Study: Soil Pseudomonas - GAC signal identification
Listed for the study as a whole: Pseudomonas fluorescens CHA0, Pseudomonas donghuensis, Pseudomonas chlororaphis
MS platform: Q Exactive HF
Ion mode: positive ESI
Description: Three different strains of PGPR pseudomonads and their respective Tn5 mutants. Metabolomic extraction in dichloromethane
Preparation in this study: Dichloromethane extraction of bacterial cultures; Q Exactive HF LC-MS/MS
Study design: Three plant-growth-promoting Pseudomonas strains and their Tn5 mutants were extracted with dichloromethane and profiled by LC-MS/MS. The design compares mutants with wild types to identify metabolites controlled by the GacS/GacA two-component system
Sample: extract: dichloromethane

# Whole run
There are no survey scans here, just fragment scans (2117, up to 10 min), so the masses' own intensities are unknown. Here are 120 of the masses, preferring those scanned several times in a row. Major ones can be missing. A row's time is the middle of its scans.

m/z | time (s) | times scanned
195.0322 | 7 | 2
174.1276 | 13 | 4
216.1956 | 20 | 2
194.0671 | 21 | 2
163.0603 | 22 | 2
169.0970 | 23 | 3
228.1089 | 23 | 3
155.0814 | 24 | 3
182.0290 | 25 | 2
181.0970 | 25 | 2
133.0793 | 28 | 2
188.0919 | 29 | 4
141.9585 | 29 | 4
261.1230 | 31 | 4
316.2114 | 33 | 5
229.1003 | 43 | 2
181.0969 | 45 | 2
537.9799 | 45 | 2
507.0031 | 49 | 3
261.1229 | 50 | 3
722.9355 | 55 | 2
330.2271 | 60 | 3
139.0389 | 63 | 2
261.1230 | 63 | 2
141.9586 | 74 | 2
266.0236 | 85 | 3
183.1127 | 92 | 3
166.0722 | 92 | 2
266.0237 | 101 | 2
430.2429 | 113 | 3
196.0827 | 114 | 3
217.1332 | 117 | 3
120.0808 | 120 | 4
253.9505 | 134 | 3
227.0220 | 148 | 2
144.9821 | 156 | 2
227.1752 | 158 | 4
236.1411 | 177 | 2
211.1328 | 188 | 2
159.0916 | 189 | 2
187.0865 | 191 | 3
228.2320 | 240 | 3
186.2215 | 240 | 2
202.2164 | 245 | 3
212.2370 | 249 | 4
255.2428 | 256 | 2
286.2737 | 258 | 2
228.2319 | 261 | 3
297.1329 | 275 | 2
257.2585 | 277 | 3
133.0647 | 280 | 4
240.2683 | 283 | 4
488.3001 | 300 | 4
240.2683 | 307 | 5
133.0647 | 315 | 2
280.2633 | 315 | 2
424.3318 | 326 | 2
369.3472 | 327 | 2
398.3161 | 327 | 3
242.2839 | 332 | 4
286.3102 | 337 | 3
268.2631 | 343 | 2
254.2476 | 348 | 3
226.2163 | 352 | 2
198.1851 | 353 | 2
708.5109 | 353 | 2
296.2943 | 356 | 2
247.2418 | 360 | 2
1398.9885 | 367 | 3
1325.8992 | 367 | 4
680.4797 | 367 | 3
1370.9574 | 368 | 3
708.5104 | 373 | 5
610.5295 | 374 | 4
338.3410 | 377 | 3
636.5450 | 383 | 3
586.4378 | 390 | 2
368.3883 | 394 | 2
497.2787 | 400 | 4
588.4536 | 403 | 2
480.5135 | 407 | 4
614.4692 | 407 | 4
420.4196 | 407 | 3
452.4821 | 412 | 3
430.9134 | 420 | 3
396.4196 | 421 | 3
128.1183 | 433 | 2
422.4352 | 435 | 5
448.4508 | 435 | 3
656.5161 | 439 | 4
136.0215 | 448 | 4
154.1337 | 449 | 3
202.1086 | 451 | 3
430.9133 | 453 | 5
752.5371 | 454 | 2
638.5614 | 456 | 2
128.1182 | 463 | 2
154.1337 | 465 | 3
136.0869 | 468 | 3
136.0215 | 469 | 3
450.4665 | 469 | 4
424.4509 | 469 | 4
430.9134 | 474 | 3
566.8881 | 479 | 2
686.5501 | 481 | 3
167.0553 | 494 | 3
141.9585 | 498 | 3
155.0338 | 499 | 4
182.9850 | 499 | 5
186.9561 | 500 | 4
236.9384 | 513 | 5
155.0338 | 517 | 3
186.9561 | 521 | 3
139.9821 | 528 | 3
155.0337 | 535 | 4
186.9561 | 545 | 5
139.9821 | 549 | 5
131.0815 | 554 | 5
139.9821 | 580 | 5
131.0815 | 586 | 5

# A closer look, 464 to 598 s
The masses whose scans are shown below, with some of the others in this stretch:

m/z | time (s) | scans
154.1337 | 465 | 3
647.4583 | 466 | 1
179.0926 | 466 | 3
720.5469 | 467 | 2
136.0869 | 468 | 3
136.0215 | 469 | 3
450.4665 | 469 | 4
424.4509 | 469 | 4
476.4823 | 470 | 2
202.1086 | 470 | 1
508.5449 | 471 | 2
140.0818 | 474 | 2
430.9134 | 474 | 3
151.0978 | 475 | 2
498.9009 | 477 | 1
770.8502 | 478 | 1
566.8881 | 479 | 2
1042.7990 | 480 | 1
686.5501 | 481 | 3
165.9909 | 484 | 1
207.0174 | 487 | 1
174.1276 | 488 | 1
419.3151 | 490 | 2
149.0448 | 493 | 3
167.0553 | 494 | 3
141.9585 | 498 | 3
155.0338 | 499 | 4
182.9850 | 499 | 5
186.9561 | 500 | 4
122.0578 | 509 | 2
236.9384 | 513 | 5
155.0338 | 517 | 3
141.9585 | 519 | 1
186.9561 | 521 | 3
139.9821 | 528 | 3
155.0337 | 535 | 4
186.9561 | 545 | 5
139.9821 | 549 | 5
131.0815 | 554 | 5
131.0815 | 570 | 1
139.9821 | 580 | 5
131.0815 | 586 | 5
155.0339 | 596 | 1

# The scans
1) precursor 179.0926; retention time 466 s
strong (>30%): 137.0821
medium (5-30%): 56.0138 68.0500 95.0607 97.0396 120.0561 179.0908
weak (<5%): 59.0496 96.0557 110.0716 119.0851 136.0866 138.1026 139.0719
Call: C8H11N4O+; most likely C8H10N4O as [M+H]+. No structure assigned.
Peaks:
  m/z 179.0908 C8H11N4O+ precursor
  m/z 137.0821 C6H9N4+ loss of C2H2O
  m/z 136.0866 C7H10N3+ loss of HNCO
  m/z 120.0561 C6H6N3+ loss of C2H5NO
  m/z 110.0716 C5H8N3+ loss of C3H3NO
  m/z 97.0396 C4H5N2O+ loss of C4H6N2
  m/z 95.0607 C5H7N2+ loss of C3H4N2O
  m/z 68.0500 C4H6N+
  m/z 56.0138 C2H2NO+

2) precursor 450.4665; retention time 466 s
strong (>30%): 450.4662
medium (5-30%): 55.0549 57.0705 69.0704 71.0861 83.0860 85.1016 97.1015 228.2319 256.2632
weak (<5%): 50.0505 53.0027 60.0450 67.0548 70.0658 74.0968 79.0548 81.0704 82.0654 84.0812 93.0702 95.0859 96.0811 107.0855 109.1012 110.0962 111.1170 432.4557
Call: Best ion formula, uncertain: C30H60NO+.
Peaks:
  m/z 450.4662 C30H60NO+ precursor
  m/z 432.4557 C30H58N+ loss of H2O
  m/z 256.2632 C16H34NO+
  m/z 228.2319 C14H30NO+
  m/z 111.1170 C8H15+
  m/z 110.0962 C7H12N+
  m/z 109.1012 C8H13+
  m/z 107.0855 C8H11+
  m/z 97.1015 C7H13+
  m/z 96.0811 C6H10N+
  m/z 95.0859 C7H11+
  m/z 93.0702 C7H9+
  m/z 85.1016 C6H13+
  m/z 84.0812 C5H10N+
  m/z 83.0860 C6H11+
  m/z 82.0654 C5H8N+
  m/z 81.0704 C6H9+
  m/z 79.0548 C6H7+
  m/z 74.0968 C4H12N+
  m/z 71.0861 C5H11+
  m/z 70.0658 C4H8N+
  m/z 69.0704 C5H9+
  m/z 67.0548 C5H7+
  m/z 60.0450 C2H6NO+
  m/z 57.0705 C4H9+
  m/z 55.0549 C4H7+
  m/z 53.0027 C3HO+

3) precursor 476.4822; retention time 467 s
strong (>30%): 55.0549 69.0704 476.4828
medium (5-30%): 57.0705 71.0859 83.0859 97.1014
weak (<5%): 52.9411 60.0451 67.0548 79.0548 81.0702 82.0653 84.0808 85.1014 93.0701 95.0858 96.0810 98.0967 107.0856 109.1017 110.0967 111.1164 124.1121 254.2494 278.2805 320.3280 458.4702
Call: Fragments with one fitting formula: 124.1121 C8H14N+, 110.0967 C7H12N+, 98.0967 C6H12N+, 97.1014 C7H13+, 96.0810 C6H10N+, 95.0858 C7H11+, 93.0701 C7H9+, 83.0859 C6H11+, 82.0653 C5H8N+, 81.0702 C6H9+, 71.0859 C5H11+. No formula scored well. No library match.

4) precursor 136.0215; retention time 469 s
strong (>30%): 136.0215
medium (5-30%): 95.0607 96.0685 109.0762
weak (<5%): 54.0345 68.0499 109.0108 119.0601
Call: Best ion formula, uncertain: C7H6NS+.

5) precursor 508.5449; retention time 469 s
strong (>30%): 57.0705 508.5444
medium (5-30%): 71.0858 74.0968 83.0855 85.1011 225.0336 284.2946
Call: C34H70NO+; most likely C34H69NO as [M+H]+. No structure assigned. Class: Fatty Acyls.
Peaks:
  m/z 508.5444 C34H70NO+ precursor
  m/z 284.2946 C18H38NO+
  m/z 85.1011 C6H13+
  m/z 83.0855 C6H11+
  m/z 74.0968 C4H12N+
  m/z 71.0858 C5H11+
  m/z 57.0705 C4H9+

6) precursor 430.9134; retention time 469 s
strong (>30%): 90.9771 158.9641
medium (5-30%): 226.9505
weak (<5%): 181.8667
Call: Reads as salt cluster ion.

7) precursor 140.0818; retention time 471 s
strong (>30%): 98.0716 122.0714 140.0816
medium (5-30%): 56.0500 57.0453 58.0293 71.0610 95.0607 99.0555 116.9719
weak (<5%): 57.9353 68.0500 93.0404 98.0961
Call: C6H10N3O+; most likely C6H9N3O as [M+H]+. No structure assigned.
Peaks:
  m/z 140.0816 C6H10N3O+ precursor
  m/z 122.0714 C6H8N3+ loss of H2O
  m/z 99.0555 C4H7N2O+ loss of C2H3N
  m/z 98.0716 C4H8N3+ loss of C2H2O
  m/z 95.0607 C5H7N2+ loss of CH3NO
  m/z 71.0610 C3H7N2+ loss of C3H3NO
  m/z 58.0293 C2H4NO+ loss of C4H6N2
  m/z 57.0453 C2H5N2+ loss of C4H5NO
  m/z 56.0500 C3H6N+ loss of C3H4N2O

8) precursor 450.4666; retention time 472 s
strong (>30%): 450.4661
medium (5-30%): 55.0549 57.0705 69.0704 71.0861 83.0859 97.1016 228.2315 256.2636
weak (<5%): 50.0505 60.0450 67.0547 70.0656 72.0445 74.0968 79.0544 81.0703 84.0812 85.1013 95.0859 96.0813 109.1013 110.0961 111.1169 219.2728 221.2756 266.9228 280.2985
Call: Best ion formula, uncertain: C30H60NO+.
Peaks:
  m/z 450.4661 C30H60NO+ precursor
  m/z 256.2636 C16H34NO+
  m/z 228.2315 C14H30NO+
  m/z 111.1169 C8H15+
  m/z 110.0961 C7H12N+
  m/z 109.1013 C8H13+
  m/z 97.1016 C7H13+
  m/z 96.0813 C6H10N+
  m/z 95.0859 C7H11+
  m/z 85.1013 C6H13+
  m/z 84.0812 C5H10N+
  m/z 83.0859 C6H11+
  m/z 81.0703 C6H9+
  m/z 79.0544 C6H7+
  m/z 74.0968 C4H12N+
  m/z 72.0445 C3H6NO+
  m/z 71.0861 C5H11+
  m/z 70.0656 C4H8N+
  m/z 69.0704 C5H9+
  m/z 67.0547 C5H7+
  m/z 60.0450 C2H6NO+
  m/z 57.0705 C4H9+
  m/z 55.0549 C4H7+

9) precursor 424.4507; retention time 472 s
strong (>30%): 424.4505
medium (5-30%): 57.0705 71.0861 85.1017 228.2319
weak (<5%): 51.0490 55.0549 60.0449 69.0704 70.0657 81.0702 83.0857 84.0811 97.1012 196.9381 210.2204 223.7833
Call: C28H58NO+; most likely C28H57NO as [M+H]+. No structure assigned.
Chance of each structure for C28H57NO [M+H]+:
  N-tetradecyltetradecan-1-imine oxide, CCCCCCCCCCCCCC=[N+]([O-])CCCCCCCCCCCCCC 18%
  other 82%
Peaks:
  m/z 424.4505 C28H58NO+ precursor
  m/z 228.2319 C14H30NO+
  m/z 97.1012 C7H13+
  m/z 85.1017 C6H13+
  m/z 84.0811 C5H10N+
  m/z 83.0857 C6H11+
  m/z 81.0702 C6H9+
  m/z 71.0861 C5H11+
  m/z 70.0657 C4H8N+
  m/z 69.0704 C5H9+
  m/z 60.0449 C2H6NO+
  m/z 57.0705 C4H9+
  m/z 55.0549 C4H7+

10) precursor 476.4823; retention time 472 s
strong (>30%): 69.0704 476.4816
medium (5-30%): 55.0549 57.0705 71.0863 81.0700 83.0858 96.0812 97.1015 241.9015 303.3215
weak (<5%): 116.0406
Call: Fragments with one fitting formula: 97.1015 C7H13+, 96.0812 C6H10N+, 83.0858 C6H11+, 81.0700 C6H9+. No formula scored well. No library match.

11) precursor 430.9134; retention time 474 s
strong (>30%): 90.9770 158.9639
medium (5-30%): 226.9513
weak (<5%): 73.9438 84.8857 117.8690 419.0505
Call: Reads as salt cluster ion.

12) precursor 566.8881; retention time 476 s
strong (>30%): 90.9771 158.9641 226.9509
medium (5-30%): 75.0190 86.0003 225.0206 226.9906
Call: Reads as salt cluster ion.

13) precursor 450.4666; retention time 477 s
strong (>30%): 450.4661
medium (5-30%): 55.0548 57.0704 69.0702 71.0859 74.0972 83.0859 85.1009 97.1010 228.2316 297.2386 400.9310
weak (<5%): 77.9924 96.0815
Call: Best ion formula, uncertain: C30H60NO+.
Peaks:
  m/z 450.4661 C30H60NO+ precursor
  m/z 228.2316 C14H30NO+
  m/z 97.1010 C7H13+
  m/z 96.0815 C6H10N+
  m/z 85.1009 C6H13+
  m/z 83.0859 C6H11+
  m/z 74.0972 C4H12N+
  m/z 71.0859 C5H11+
  m/z 69.0702 C5H9+
  m/z 57.0704 C4H9+
  m/z 55.0548 C4H7+

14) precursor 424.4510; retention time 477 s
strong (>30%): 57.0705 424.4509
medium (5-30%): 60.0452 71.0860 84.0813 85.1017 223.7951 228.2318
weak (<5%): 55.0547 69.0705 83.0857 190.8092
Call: C28H58NO+; most likely C28H57NO as [M+H]+. No structure assigned.
Chance of each structure for C28H57NO [M+H]+:
  N-tetradecyltetradecan-1-imine oxide, CCCCCCCCCCCCCC=[N+]([O-])CCCCCCCCCCCCCC 18%
  other 82%
Peaks:
  m/z 424.4509 C28H58NO+ precursor
  m/z 228.2318 C14H30NO+
  m/z 85.1017 C6H13+
  m/z 84.0813 C5H10N+
  m/z 83.0857 C6H11+
  m/z 71.0860 C5H11+
  m/z 69.0705 C5H9+
  m/z 60.0452 C2H6NO+
  m/z 57.0705 C4H9+
  m/z 55.0547 C4H7+

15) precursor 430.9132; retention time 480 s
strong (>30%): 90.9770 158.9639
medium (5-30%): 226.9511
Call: Reads as salt cluster ion.

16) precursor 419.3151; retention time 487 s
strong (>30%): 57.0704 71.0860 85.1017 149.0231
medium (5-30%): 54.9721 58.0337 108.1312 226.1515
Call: C26H43O4+; most likely C26H42O4 as [M+H]+. No structure assigned. Class: Benzene and substituted derivatives.
Peaks:
  m/z 149.0231 C8H5O3+
  m/z 85.1017 C6H13+
  m/z 71.0860 C5H11+
  m/z 57.0704 C4H9+

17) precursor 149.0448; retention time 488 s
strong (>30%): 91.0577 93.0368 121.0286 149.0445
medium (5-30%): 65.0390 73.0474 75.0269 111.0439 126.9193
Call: Fragments with one fitting formula: 111.0439 C6H7O2+. No formula scored well. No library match.

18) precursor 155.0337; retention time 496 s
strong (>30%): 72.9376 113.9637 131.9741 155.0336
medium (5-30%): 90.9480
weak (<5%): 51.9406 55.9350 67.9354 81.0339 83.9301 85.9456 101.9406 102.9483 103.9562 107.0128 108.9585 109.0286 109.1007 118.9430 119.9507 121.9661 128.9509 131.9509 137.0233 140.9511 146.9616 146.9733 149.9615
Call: C7H7O4+; most likely C7H6O4 as [M+H]+. No structure assigned. Some main peaks are unassigned, so the spectrum may be mixed.

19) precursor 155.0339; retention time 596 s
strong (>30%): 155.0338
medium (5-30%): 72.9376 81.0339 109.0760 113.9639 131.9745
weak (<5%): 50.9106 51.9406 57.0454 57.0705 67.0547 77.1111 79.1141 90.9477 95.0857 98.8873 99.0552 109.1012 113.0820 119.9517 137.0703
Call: Best ion formula, uncertain: C7H7O4+. This scan alone may not settle the call.

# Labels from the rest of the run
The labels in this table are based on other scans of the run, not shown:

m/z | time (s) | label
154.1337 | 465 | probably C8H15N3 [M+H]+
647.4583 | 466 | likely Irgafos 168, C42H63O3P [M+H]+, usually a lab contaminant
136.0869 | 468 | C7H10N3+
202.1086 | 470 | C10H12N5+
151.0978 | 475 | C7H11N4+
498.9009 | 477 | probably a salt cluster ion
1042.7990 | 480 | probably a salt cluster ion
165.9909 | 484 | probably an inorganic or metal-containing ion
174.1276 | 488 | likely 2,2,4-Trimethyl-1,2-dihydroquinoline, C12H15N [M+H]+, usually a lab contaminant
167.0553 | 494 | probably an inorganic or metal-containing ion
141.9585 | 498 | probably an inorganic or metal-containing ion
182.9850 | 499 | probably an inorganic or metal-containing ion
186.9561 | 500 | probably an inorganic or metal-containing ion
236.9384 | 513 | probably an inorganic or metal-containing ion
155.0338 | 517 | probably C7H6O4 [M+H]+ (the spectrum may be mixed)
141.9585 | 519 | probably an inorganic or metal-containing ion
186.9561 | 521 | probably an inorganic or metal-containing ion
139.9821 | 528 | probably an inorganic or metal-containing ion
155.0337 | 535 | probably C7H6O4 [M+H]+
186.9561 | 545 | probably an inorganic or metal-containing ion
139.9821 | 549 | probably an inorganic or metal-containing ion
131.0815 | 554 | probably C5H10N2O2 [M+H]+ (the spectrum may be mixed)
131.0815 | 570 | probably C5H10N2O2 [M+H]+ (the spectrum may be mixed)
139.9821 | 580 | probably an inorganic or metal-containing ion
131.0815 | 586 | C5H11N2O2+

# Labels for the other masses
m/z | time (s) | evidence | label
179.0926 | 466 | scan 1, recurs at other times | probably C8H10N4O [M+H]+ (perhaps background, or a peak's tail)
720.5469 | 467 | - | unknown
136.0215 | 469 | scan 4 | tentatively C7H6NS+
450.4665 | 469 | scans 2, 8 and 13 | tentatively C30H60NO+
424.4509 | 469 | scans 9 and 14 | probably C28H57NO [M+H]+
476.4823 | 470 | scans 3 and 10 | unknown
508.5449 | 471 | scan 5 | probably C34H69NO [M+H]+
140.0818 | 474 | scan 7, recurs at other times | probably C6H9N3O [M+H]+ (perhaps background, or a peak's tail)
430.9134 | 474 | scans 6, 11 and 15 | probably a salt cluster ion
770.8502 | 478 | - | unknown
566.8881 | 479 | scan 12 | probably a salt cluster ion
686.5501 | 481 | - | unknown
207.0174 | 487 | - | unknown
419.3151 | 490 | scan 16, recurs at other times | probably C26H42O4 [M+H]+ (perhaps background, or a peak's tail)
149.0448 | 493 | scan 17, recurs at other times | unknown (perhaps background, or a peak's tail)
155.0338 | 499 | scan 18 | probably C7H6O4 [M+H]+ (the spectrum may be mixed)
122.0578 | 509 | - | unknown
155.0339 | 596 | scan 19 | tentatively C7H7O4+